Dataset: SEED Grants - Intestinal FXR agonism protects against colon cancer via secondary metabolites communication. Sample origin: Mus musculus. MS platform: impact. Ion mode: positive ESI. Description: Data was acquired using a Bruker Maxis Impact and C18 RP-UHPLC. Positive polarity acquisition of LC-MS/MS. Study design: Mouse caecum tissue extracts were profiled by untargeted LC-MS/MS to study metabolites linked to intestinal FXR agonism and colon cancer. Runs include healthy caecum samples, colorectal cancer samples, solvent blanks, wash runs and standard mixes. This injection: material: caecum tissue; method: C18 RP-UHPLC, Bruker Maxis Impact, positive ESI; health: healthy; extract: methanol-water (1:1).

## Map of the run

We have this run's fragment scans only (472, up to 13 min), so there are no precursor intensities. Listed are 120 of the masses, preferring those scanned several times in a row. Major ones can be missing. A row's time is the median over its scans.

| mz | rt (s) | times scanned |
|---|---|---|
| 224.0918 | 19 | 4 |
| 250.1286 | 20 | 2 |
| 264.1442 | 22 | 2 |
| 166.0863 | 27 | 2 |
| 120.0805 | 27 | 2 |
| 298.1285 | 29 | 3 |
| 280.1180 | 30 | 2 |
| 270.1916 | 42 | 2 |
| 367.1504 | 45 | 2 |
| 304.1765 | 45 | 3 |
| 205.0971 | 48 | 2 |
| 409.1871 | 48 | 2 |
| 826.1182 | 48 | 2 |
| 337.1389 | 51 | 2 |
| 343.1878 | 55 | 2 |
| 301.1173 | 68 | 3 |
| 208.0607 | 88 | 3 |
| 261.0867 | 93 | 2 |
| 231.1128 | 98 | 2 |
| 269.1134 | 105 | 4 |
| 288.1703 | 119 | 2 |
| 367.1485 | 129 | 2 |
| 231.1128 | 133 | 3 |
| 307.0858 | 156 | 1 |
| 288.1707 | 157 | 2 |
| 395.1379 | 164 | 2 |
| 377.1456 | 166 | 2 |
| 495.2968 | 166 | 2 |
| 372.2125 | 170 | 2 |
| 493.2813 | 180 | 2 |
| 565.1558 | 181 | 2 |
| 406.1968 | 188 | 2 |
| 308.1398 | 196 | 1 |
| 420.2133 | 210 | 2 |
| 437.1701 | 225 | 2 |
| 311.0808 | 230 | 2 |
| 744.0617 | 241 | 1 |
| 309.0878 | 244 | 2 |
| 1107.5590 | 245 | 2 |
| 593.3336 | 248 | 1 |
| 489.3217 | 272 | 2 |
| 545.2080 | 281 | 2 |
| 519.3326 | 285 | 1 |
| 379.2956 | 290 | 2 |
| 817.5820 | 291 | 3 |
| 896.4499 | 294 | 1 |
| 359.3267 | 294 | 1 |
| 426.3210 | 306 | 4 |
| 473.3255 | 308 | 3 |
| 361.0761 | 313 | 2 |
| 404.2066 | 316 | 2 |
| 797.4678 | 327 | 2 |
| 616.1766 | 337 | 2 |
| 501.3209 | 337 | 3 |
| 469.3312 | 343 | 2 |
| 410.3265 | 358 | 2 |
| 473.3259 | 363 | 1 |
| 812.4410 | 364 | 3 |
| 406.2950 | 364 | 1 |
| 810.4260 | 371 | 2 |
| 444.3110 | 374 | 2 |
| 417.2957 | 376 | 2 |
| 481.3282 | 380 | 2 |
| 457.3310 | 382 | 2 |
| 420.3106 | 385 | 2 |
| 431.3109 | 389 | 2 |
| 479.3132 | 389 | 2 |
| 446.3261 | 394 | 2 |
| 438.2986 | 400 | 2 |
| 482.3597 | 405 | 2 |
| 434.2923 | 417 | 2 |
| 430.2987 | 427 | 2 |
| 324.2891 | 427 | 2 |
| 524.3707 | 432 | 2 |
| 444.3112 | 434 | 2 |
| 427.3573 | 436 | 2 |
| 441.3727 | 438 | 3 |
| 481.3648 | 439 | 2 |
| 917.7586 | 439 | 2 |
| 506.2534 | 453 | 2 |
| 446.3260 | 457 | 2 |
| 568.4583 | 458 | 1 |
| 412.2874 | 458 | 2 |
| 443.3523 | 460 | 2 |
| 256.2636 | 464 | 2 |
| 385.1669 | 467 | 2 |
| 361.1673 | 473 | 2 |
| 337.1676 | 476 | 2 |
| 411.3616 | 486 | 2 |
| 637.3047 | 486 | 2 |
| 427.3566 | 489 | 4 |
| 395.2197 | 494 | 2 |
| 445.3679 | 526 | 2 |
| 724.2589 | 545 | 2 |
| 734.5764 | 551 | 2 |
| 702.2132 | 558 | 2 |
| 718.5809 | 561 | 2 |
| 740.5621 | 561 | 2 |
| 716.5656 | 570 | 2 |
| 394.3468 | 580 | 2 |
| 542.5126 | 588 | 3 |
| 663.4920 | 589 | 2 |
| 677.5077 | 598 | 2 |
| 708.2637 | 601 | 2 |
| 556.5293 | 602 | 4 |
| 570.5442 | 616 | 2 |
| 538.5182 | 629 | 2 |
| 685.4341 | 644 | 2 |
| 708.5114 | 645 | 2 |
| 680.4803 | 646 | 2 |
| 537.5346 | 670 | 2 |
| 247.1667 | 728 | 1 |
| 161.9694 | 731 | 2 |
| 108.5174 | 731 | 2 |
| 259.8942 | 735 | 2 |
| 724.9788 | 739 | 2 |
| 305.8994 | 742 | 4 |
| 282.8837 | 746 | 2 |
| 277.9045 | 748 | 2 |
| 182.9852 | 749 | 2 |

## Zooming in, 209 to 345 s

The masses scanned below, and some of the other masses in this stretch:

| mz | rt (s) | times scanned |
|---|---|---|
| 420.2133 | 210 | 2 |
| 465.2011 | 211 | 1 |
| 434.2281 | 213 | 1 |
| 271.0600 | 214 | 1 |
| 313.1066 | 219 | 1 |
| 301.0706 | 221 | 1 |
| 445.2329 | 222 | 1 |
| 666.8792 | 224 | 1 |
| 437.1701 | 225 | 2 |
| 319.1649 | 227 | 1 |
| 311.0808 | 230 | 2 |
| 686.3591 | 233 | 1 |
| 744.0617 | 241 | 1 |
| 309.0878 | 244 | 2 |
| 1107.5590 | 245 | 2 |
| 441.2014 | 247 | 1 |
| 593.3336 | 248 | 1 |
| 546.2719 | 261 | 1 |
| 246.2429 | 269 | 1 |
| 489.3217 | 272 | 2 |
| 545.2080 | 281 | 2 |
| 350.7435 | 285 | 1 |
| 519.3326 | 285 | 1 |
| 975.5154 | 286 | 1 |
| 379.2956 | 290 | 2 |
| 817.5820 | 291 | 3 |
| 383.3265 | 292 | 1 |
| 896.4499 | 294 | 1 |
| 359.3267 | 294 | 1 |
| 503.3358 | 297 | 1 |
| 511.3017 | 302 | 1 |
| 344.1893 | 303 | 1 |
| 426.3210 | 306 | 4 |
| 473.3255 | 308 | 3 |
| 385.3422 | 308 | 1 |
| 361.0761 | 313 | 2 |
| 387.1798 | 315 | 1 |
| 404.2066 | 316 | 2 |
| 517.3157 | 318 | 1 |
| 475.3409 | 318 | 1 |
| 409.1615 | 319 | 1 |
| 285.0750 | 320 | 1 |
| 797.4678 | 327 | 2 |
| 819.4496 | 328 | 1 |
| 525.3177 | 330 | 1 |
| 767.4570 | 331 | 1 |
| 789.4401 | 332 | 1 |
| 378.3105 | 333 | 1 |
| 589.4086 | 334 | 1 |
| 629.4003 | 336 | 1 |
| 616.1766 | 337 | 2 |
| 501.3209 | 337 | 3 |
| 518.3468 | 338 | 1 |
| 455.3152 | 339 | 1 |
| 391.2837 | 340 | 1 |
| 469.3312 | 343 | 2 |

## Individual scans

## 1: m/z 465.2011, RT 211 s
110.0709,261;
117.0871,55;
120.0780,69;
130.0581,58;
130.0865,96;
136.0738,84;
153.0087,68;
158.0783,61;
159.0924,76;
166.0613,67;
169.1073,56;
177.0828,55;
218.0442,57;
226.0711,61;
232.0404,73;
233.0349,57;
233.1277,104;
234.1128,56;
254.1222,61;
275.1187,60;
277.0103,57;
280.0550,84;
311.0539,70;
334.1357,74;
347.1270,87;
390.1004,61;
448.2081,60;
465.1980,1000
By mass alone: 130.0865 C6H12NO2+, 110.0709 C5H8N3+. Often a marker: 110.0709 (histidine immonium); isomers are possible.

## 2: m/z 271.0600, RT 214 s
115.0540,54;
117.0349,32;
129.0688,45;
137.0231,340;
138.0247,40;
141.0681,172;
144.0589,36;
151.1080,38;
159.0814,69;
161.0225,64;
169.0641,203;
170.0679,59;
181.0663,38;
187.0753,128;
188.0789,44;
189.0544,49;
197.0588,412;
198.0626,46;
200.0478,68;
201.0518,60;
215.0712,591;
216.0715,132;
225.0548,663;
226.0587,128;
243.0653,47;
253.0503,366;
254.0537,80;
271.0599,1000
Ion formula C15H11O5+; adduct and structure open.
Annotated peaks:
- 115.0540 = C9H7+
- 137.0231 = C7H5O3+
- 161.0225 = C9H5O3+
- 169.0641 = C12H9O+
- 187.0753 = C12H11O2+
- 189.0544 = C11H9O3+
- 197.0588 = C13H9O2+
- 225.0548 = C14H9O3+
- 243.0653 = C14H11O4+
- 271.0599 = C15H11O5+ precursor

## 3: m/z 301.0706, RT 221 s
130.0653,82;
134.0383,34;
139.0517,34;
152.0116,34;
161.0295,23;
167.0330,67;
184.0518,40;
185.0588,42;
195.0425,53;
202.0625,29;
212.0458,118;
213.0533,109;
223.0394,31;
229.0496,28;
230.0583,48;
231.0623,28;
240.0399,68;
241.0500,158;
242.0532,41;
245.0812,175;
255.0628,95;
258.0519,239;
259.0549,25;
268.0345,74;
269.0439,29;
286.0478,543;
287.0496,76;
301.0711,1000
Ion formula C16H13O6+; adduct and structure open.
Annotated peaks:
- 167.0330 = C8H7O4+
- 185.0588 = C12H9O2+
- 212.0458 = C13H8O3+•
- 229.0496 = C13H9O4+
- 241.0500 = C14H9O4+
- 245.0812 = C14H13O4+
- 258.0519 = C14H10O5+•
- 269.0439 = C15H9O5+
- 286.0478 = C15H10O6+•
- 301.0711 = C16H13O6+ precursor

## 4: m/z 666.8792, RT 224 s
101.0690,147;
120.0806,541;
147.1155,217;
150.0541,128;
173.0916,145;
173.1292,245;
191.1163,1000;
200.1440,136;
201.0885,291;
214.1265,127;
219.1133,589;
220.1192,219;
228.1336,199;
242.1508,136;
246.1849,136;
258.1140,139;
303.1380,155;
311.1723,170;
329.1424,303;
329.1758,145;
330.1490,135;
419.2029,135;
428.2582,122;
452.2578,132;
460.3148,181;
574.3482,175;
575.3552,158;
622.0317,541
By mass alone: 173.0916 C7H13N2O3+, 120.0806 C8H10N+. Often a marker: 120.0806 (phenylalanine immonium); isomers are possible.

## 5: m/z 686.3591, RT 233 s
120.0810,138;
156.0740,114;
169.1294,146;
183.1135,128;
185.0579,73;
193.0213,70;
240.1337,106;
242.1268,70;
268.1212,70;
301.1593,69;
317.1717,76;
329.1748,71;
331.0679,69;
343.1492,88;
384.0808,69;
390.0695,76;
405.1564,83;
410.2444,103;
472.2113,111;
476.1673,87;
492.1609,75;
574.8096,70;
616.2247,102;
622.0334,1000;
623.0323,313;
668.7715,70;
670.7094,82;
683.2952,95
By mass alone: 120.0810 C8H10N+.

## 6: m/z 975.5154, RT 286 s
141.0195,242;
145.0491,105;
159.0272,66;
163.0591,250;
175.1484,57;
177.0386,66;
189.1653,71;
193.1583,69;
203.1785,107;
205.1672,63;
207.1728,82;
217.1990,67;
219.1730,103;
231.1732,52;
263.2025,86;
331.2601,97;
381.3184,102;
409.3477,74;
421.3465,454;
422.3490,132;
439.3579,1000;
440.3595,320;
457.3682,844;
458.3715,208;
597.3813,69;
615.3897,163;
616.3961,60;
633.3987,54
Ion C48H79O20+, likely [M+H]+ of C48H78O20; structure open.
Annotated peaks:
- 145.0491 = C6H9O4+
- 163.0591 = C6H11O5+
- 175.1484 = C13H19+
- 177.0386 = C6H9O6+
- 193.1583 = C13H21O+
- 203.1785 = C15H23+
- 231.1732 = C16H23O+
- 421.3465 = C30H45O+
- 439.3579 = C30H47O2+
- 457.3682 = C30H49O3+
- 597.3813 = C29H57O12+
- 615.3897 = C36H55O8+
- 633.3987 = C36H57O9+

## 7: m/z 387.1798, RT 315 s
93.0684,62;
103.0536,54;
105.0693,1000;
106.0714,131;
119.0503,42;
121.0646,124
[M+H]+ of C22H26O6; best candidate, uncertain: Cc1ccc(C2OC3COC(c4ccc(C)cc4)OC3C(C(O)CO)O2)cc1.
Annotated peaks:
- 103.0536 = C8H7+
- 105.0693 = C8H9+
- 121.0646 = C8H9O+
Structure candidates for C22H26O6 [M+H]+, most likely first:
- Cc1ccc(C2OC3COC(c4ccc(C)cc4)OC3C(C(O)CO)O2)cc1 51%
- Cc1ccc(C2OCC(C3OC(c4ccc(C)cc4)OC3C(O)CO)O2)cc1 5%
- Cc1ccc(C2OCC(C(O)C(O)C3COC(c4ccc(C)cc4)O3)O2)cc1 4%
- none of these 40%

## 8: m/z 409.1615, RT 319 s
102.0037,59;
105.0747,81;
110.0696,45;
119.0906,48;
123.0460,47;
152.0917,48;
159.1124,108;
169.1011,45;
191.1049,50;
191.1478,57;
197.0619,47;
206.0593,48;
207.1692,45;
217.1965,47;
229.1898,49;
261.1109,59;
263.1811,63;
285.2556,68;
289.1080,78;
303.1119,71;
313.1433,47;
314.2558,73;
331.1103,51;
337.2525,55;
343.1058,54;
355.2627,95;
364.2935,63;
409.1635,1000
Comes out with scan 7, and the two masses fit one molecule, C22H26O6, as [M+H]+ there and [M+Na]+ here. That would make the ion C22H26NaO6+.

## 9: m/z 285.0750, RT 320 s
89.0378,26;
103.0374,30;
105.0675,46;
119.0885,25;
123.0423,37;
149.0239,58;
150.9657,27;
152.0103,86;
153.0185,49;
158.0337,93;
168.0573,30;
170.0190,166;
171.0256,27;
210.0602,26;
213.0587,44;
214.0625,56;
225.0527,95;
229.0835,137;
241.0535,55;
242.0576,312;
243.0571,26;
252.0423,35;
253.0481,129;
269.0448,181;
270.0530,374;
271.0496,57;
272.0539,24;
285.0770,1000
Ion formula C16H13O5+; adduct and structure open.

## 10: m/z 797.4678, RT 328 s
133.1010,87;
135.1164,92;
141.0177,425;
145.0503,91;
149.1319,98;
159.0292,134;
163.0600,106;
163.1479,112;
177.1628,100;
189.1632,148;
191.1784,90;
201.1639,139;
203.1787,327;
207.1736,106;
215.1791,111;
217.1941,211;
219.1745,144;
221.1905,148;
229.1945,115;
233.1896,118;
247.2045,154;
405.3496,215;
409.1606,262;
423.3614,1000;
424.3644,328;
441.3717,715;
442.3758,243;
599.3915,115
Tentatively Soyasaponin III, CC1(C)CC(O)C2(C)CCC3(C)C(=CCC4C5(C)CCC(OC6OC(C(=O)O)C(O)C(O)C6OC6OC(CO)C(O)C(O)C6O)C(C)(CO)C5CCC43C)C2C1 or a related isomer (C42H68O14, [M+H]+). Likely class: Prenol lipids.
Annotated peaks:
- 133.1010 = C10H13+
- 135.1164 = C10H15+
- 141.0177 = C6H5O4+
- 145.0503 = C6H9O4+
- 149.1319 = C11H17+
- 159.0292 = C6H7O5+
- 163.0600 = C6H11O5+
- 163.1479 = C12H19+
- 177.1628 = C13H21+
- 189.1632 = C14H21+
- 191.1784 = C14H23+
- 201.1639 = C15H21+
- 203.1787 = C15H23+
- 207.1736 = C14H23O+
- 215.1791 = C16H23+
- 217.1941 = C16H25+
- 219.1745 = C15H23O+
- 221.1905 = C15H25O+
- 229.1945 = C17H25+
- 233.1896 = C16H25O+
- 247.2045 = C17H27O+
- 405.3496 = C30H45+
- 423.3614 = C30H47O+
- 441.3717 = C30H49O2+
- 599.3915 = C36H55O7+

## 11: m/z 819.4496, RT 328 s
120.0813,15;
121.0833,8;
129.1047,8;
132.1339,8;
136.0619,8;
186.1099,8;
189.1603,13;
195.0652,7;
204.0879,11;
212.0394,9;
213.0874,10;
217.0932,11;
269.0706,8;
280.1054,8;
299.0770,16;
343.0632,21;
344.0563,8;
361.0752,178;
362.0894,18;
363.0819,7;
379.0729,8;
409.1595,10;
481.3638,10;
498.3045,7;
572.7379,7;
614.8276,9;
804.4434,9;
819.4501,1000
Elutes with scan 10, and together they fit one molecule, C42H68O14, as [M+H]+ there and [M+Na]+ here. That would make the ion C42H68NaO14+.
Annotated peaks:
- 195.0652 = C10H11O4+
- 213.0874 = C12H14NaO2+
- 343.0632 = C12H16NaO10+
- 361.0752 = C14H17O11+
- 409.1595 = C31H21O+
- 481.3638 = C30H50NaO3+
- 819.4501 = C42H68NaO14+ precursor
Structure candidates for C42H68O14 [M+Na]+, most likely first:
- Soyasaponin III, CC1(C)CC(O)C2(C)CCC3(C)C(=CCC4C5(C)CCC(OC6OC(C(=O)O)C(O)C(O)C6OC6OC(CO)C(O)C(O)C6O)C(C)(CO)C5CCC43C)C2C1 39%
- CC1(C)CC2C3=CCC4C5(C)CCC(OC6OC(C(=O)O)C(O)C(O)C6OC6OC(CO)C(O)C(O)C6O)C(C)(CO)C5CCC4(C)C3(C)CCC2(C)CC1O 6%
- none of these 55%

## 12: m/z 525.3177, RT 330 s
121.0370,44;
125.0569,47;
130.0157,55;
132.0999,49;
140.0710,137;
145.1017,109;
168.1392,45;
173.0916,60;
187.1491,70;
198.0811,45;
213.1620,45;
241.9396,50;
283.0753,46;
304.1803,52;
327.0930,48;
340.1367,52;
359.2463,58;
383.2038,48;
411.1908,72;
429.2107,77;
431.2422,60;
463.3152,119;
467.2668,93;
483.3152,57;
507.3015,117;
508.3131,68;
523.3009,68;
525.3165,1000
Tentative composition C30H46NaO6+. A better scan would help confirm this.

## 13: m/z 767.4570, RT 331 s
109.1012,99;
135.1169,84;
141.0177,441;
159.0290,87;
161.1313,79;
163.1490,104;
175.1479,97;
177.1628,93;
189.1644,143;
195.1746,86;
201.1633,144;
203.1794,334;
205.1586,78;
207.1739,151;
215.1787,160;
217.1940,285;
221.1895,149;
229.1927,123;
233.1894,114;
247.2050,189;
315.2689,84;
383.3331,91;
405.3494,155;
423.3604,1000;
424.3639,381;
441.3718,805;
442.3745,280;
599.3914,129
Likely Soyasaponin IV, CC1(C)CC(O)C2(C)CCC3(C)C(=CCC4C5(C)CCC(OC6OC(C(=O)O)C(O)C(O)C6OC6OCC(O)C(O)C6O)C(C)(CO)C5CCC43C)C2C1 or a close isomer (C41H66O13, [M+H]+).
Annotated peaks:
- 109.1012 = C8H13+
- 135.1169 = C10H15+
- 141.0177 = C6H5O4+
- 159.0290 = C6H7O5+
- 161.1313 = C12H17+
- 175.1479 = C13H19+
- 177.1628 = C13H21+
- 189.1644 = C14H21+
- 195.1746 = C13H23O+
- 201.1633 = C15H21+
- 203.1794 = C15H23+
- 205.1586 = C14H21O+
- 207.1739 = C14H23O+
- 215.1787 = C16H23+
- 217.1940 = C16H25+
- 221.1895 = C15H25O+
- 233.1894 = C16H25O+
- 247.2050 = C17H27O+
- 315.2689 = C22H35O+
- 405.3494 = C30H45+
- 423.3604 = C30H47O+
- 441.3718 = C30H49O2+
- 599.3914 = C36H55O7+
Structure candidates for C41H66O13 [M+H]+, most likely first:
- Soyasaponin IV, CC1(C)CC(O)C2(C)CCC3(C)C(=CCC4C5(C)CCC(OC6OC(C(=O)O)C(O)C(O)C6OC6OCC(O)C(O)C6O)C(C)(CO)C5CCC43C)C2C1 31%
- CC1(C)CC(O)C2(C)CCC3(C)C(=CCC4C5(C)CCC(OC6OC(C(=O)O)C(O)C(O)C6OC6OC(CO)C(O)C6O)C(C)(CO)C5CCC43C)C2C1 5%
- none of these 64%

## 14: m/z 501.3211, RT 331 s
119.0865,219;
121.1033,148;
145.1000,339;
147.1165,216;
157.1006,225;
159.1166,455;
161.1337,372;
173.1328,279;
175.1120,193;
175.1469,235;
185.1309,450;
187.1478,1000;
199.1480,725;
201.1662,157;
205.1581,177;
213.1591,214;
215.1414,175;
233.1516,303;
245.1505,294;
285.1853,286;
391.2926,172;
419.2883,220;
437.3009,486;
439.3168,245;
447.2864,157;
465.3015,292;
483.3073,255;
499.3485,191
Ion formula C30H45O6+; adduct and structure open. A better scan would help confirm this.

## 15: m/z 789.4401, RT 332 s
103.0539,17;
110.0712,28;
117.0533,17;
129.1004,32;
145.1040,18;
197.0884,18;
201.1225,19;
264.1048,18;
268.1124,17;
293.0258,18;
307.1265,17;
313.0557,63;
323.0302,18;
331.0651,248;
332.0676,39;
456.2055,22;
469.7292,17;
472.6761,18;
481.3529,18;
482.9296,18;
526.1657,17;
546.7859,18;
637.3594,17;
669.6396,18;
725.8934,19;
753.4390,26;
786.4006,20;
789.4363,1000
Appears at about the same time as scan 13, and the two masses fit one molecule, C41H66O13, as [M+H]+ there and [M+Na]+ here. Without that clue: By mass alone: 110.0712 C5H8N3+, 103.0539 C8H7+.

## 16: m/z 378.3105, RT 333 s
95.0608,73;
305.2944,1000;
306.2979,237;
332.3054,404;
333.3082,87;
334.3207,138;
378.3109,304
Candidate ion formulas, none certain: C22H40N3O2+ 0.42. Losses from the precursor: CO2 to 334.3207, CH2O2 to 332.3054. By mass alone: 95.0608 C5H7N2+.

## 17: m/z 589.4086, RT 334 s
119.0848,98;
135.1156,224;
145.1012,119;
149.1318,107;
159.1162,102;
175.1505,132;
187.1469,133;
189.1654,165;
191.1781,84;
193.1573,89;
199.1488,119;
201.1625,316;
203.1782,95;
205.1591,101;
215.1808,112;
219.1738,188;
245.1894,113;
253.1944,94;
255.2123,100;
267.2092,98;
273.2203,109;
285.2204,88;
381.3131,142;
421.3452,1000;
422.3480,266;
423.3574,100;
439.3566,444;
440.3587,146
Ion C35H57O7+, likely [M+H]+ of C35H56O7; structure open.
Annotated peaks:
- 119.0848 = C9H11+
- 145.1012 = C11H13+
- 149.1318 = C11H17+
- 159.1162 = C12H15+
- 187.1469 = C14H19+
- 199.1488 = C15H19+
- 203.1782 = C15H23+
- 205.1591 = C14H21O+
- 219.1738 = C15H23O+
- 245.1894 = C17H25O+
- 253.1944 = C19H25+
- 273.2203 = C19H29O+
- 285.2204 = C20H29O+
- 381.3131 = C27H41O+
- 421.3452 = C30H45O+
- 439.3566 = C30H47O2+

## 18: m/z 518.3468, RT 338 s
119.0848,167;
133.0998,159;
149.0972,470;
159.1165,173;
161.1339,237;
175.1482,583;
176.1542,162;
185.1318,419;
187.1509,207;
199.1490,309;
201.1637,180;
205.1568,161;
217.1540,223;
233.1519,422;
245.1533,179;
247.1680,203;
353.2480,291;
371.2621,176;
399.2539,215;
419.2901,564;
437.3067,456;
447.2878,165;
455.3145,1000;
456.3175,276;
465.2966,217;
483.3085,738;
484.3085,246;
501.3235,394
Ion formula C30H48NO6+; adduct and structure open. A better scan would help confirm this.

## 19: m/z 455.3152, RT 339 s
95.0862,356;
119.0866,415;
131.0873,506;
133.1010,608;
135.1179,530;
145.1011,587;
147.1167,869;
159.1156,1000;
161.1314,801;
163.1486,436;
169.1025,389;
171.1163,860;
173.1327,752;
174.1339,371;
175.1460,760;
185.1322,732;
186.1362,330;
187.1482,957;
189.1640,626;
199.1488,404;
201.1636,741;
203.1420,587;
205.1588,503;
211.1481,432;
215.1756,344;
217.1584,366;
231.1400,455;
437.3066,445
Ion formula C29H43O4+; adduct and structure open.
Annotated peaks:
- 95.0862 = C7H11+
- 133.1010 = C10H13+
- 145.1011 = C11H13+
- 147.1167 = C11H15+
- 161.1314 = C12H17+
- 163.1486 = C12H19+
- 171.1163 = C13H15+
- 173.1327 = C13H17+
- 185.1322 = C14H17+
- 187.1482 = C14H19+
- 189.1640 = C14H21+
- 199.1488 = C15H19+
- 201.1636 = C15H21+
- 203.1420 = C14H19O+
- 205.1588 = C14H21O+
- 211.1481 = C16H19+
- 217.1584 = C15H21O+

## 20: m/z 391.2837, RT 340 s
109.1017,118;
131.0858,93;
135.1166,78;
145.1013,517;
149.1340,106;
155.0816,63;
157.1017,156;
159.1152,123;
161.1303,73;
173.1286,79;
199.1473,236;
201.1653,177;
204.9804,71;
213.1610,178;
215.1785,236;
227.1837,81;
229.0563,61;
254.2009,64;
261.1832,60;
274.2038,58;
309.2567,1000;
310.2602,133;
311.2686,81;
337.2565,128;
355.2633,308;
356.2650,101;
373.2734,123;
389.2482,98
[M+H]+ of C24H38O4; best candidate, uncertain: 12-Ketolithocholic acid, CC(CCC(=O)O)C1CCC2C3CCC4CC(O)CCC4(C)C3CC(=O)C12C. Likely class: Steroids and steroid derivatives.
Annotated peaks:
- 109.1017 = C8H13+
- 131.0858 = C10H11+
- 135.1166 = C10H15+
- 145.1013 = C11H13+
- 157.1017 = C12H13+
- 199.1473 = C15H19+
- 215.1785 = C16H23+
- 309.2567 = C23H33+
- 355.2633 = C24H35O2+
- 373.2734 = C24H37O3+
Structure candidates for C24H38O4 [M+H]+, most likely first:
- 12-Ketolithocholic acid, CC(CCC(=O)O)C1CCC2C3CCC4CC(O)CCC4(C)C3CC(=O)C12C 53%
- CC(CC(O)C(=O)O)C1CCC2C3CCC4CCCCC4(C)C3CC(=O)C12C 5%
- 7beta-Hydroxy-12-oxo-5beta-cholan-24-oic Acid, CC(CCC(=O)O)C1CCC2C3C(O)CC4CCCCC4(C)C3CC(=O)C12C 4%
- none of these 38%

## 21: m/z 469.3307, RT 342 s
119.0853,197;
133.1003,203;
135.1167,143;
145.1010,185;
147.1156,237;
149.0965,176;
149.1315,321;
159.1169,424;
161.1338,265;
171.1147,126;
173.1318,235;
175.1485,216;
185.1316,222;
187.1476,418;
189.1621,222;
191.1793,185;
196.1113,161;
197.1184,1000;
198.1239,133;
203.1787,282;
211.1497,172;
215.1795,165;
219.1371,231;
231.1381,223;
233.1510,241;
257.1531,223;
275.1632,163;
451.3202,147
Ion formula C30H45O4+; adduct and structure open.
Annotated peaks:
- 119.0853 = C9H11+
- 133.1003 = C10H13+
- 135.1167 = C10H15+
- 145.1010 = C11H13+
- 147.1156 = C11H15+
- 149.0965 = C10H13O+
- 149.1315 = C11H17+
- 159.1169 = C12H15+
- 173.1318 = C13H17+
- 175.1485 = C13H19+
- 185.1316 = C14H17+
- 187.1476 = C14H19+
- 191.1793 = C14H23+
- 203.1787 = C15H23+
- 215.1795 = C16H23+
- 219.1371 = C14H19O2+
- 231.1381 = C15H19O2+
- 257.1531 = C17H21O2+
- 275.1632 = C17H23O3+
- 451.3202 = C30H43O3+

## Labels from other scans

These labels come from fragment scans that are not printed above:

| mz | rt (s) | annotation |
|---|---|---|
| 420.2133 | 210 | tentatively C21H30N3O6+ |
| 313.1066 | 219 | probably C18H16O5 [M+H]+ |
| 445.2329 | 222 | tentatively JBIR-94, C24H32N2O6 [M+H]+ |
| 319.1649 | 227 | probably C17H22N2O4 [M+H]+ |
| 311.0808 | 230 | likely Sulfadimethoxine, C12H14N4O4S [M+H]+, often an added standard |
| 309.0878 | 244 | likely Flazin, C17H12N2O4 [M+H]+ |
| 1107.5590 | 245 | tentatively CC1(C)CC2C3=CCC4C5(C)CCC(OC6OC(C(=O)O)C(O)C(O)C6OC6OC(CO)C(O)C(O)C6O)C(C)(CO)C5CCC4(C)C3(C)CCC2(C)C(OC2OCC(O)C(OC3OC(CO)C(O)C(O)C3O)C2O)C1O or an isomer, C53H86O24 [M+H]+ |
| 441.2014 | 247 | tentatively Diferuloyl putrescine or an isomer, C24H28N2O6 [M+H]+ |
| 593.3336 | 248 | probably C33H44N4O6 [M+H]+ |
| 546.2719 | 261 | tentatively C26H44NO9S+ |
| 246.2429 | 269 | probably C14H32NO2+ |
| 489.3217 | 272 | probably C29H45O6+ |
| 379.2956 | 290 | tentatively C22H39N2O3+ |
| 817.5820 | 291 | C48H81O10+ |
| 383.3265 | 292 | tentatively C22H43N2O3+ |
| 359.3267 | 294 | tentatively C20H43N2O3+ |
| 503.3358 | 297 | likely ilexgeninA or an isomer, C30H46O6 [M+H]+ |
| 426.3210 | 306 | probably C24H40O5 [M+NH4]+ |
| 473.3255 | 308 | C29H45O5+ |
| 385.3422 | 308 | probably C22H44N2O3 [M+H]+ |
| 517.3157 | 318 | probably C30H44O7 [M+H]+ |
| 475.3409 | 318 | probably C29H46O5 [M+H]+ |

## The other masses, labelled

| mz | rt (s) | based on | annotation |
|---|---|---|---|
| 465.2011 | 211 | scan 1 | not assigned |
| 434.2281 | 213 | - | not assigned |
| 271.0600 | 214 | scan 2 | C15H11O5+ |
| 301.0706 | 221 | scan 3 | C16H13O6+ |
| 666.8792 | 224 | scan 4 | not assigned |
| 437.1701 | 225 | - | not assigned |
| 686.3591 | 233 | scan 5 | not assigned |
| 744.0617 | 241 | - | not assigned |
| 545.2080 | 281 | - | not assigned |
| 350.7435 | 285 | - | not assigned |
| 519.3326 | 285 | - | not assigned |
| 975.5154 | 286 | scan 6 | probably C48H78O20 [M+H]+ |
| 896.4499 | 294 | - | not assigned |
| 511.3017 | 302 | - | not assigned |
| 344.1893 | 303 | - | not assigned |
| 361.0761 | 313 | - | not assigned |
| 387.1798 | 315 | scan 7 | tentatively Cc1ccc(C2OC3COC(c4ccc(C)cc4)OC3C(C(O)CO)O2)cc1, C22H26O6 [M+H]+ |
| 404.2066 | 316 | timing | probably [M+NH4]+ of the molecule that gives 387.1798 (C22H26O6) |
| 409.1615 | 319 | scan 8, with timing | probably [M+Na]+ of the molecule that gives 387.1798 (C22H26O6) |
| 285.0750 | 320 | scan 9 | probably C16H13O5+ |
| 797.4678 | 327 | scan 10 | tentatively Soyasaponin III or an isomer, C42H68O14 [M+H]+ |
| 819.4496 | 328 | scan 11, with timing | probably [M+Na]+ of the molecule that gives 797.4678 (tentatively Soyasaponin III or an isomer) |
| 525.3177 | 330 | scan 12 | tentatively C30H46NaO6+ |
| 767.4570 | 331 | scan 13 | likely Soyasaponin IV or an isomer, C41H66O13 [M+H]+ |
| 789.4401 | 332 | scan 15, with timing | probably [M+Na]+ of the molecule that gives 767.4570 (likely Soyasaponin IV or an isomer) |
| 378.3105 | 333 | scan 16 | not assigned |
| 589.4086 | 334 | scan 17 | probably C35H56O7 [M+H]+ |
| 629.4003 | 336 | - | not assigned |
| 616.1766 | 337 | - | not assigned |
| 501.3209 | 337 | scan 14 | probably C30H45O6+ |
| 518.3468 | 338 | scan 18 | probably C30H48NO6+ |
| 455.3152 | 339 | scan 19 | C29H43O4+ |
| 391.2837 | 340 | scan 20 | tentatively 12-Ketolithocholic acid, C24H38O4 [M+H]+ |
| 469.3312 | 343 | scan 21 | C30H45O4+ |

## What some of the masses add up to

- At 315 s, 3 masses probably come from one molecule, tentatively Cc1ccc(C2OC3COC(c4ccc(C)cc4)OC3C(C(O)CO)O2)cc1 (C22H26O6): 387.1798 [M+H]+, 409.1615 [M+Na]+ and 404.2066 [M+NH4]+.
- At 327 s, 2 masses probably come from one molecule, tentatively Soyasaponin III or an isomer (C42H68O14): 797.4678 [M+H]+ and 819.4496 [M+Na]+.
- At 331 s, 2 masses probably come from one molecule, likely Soyasaponin IV or an isomer (C41H66O13): 767.4570 [M+H]+ and 789.4401 [M+Na]+.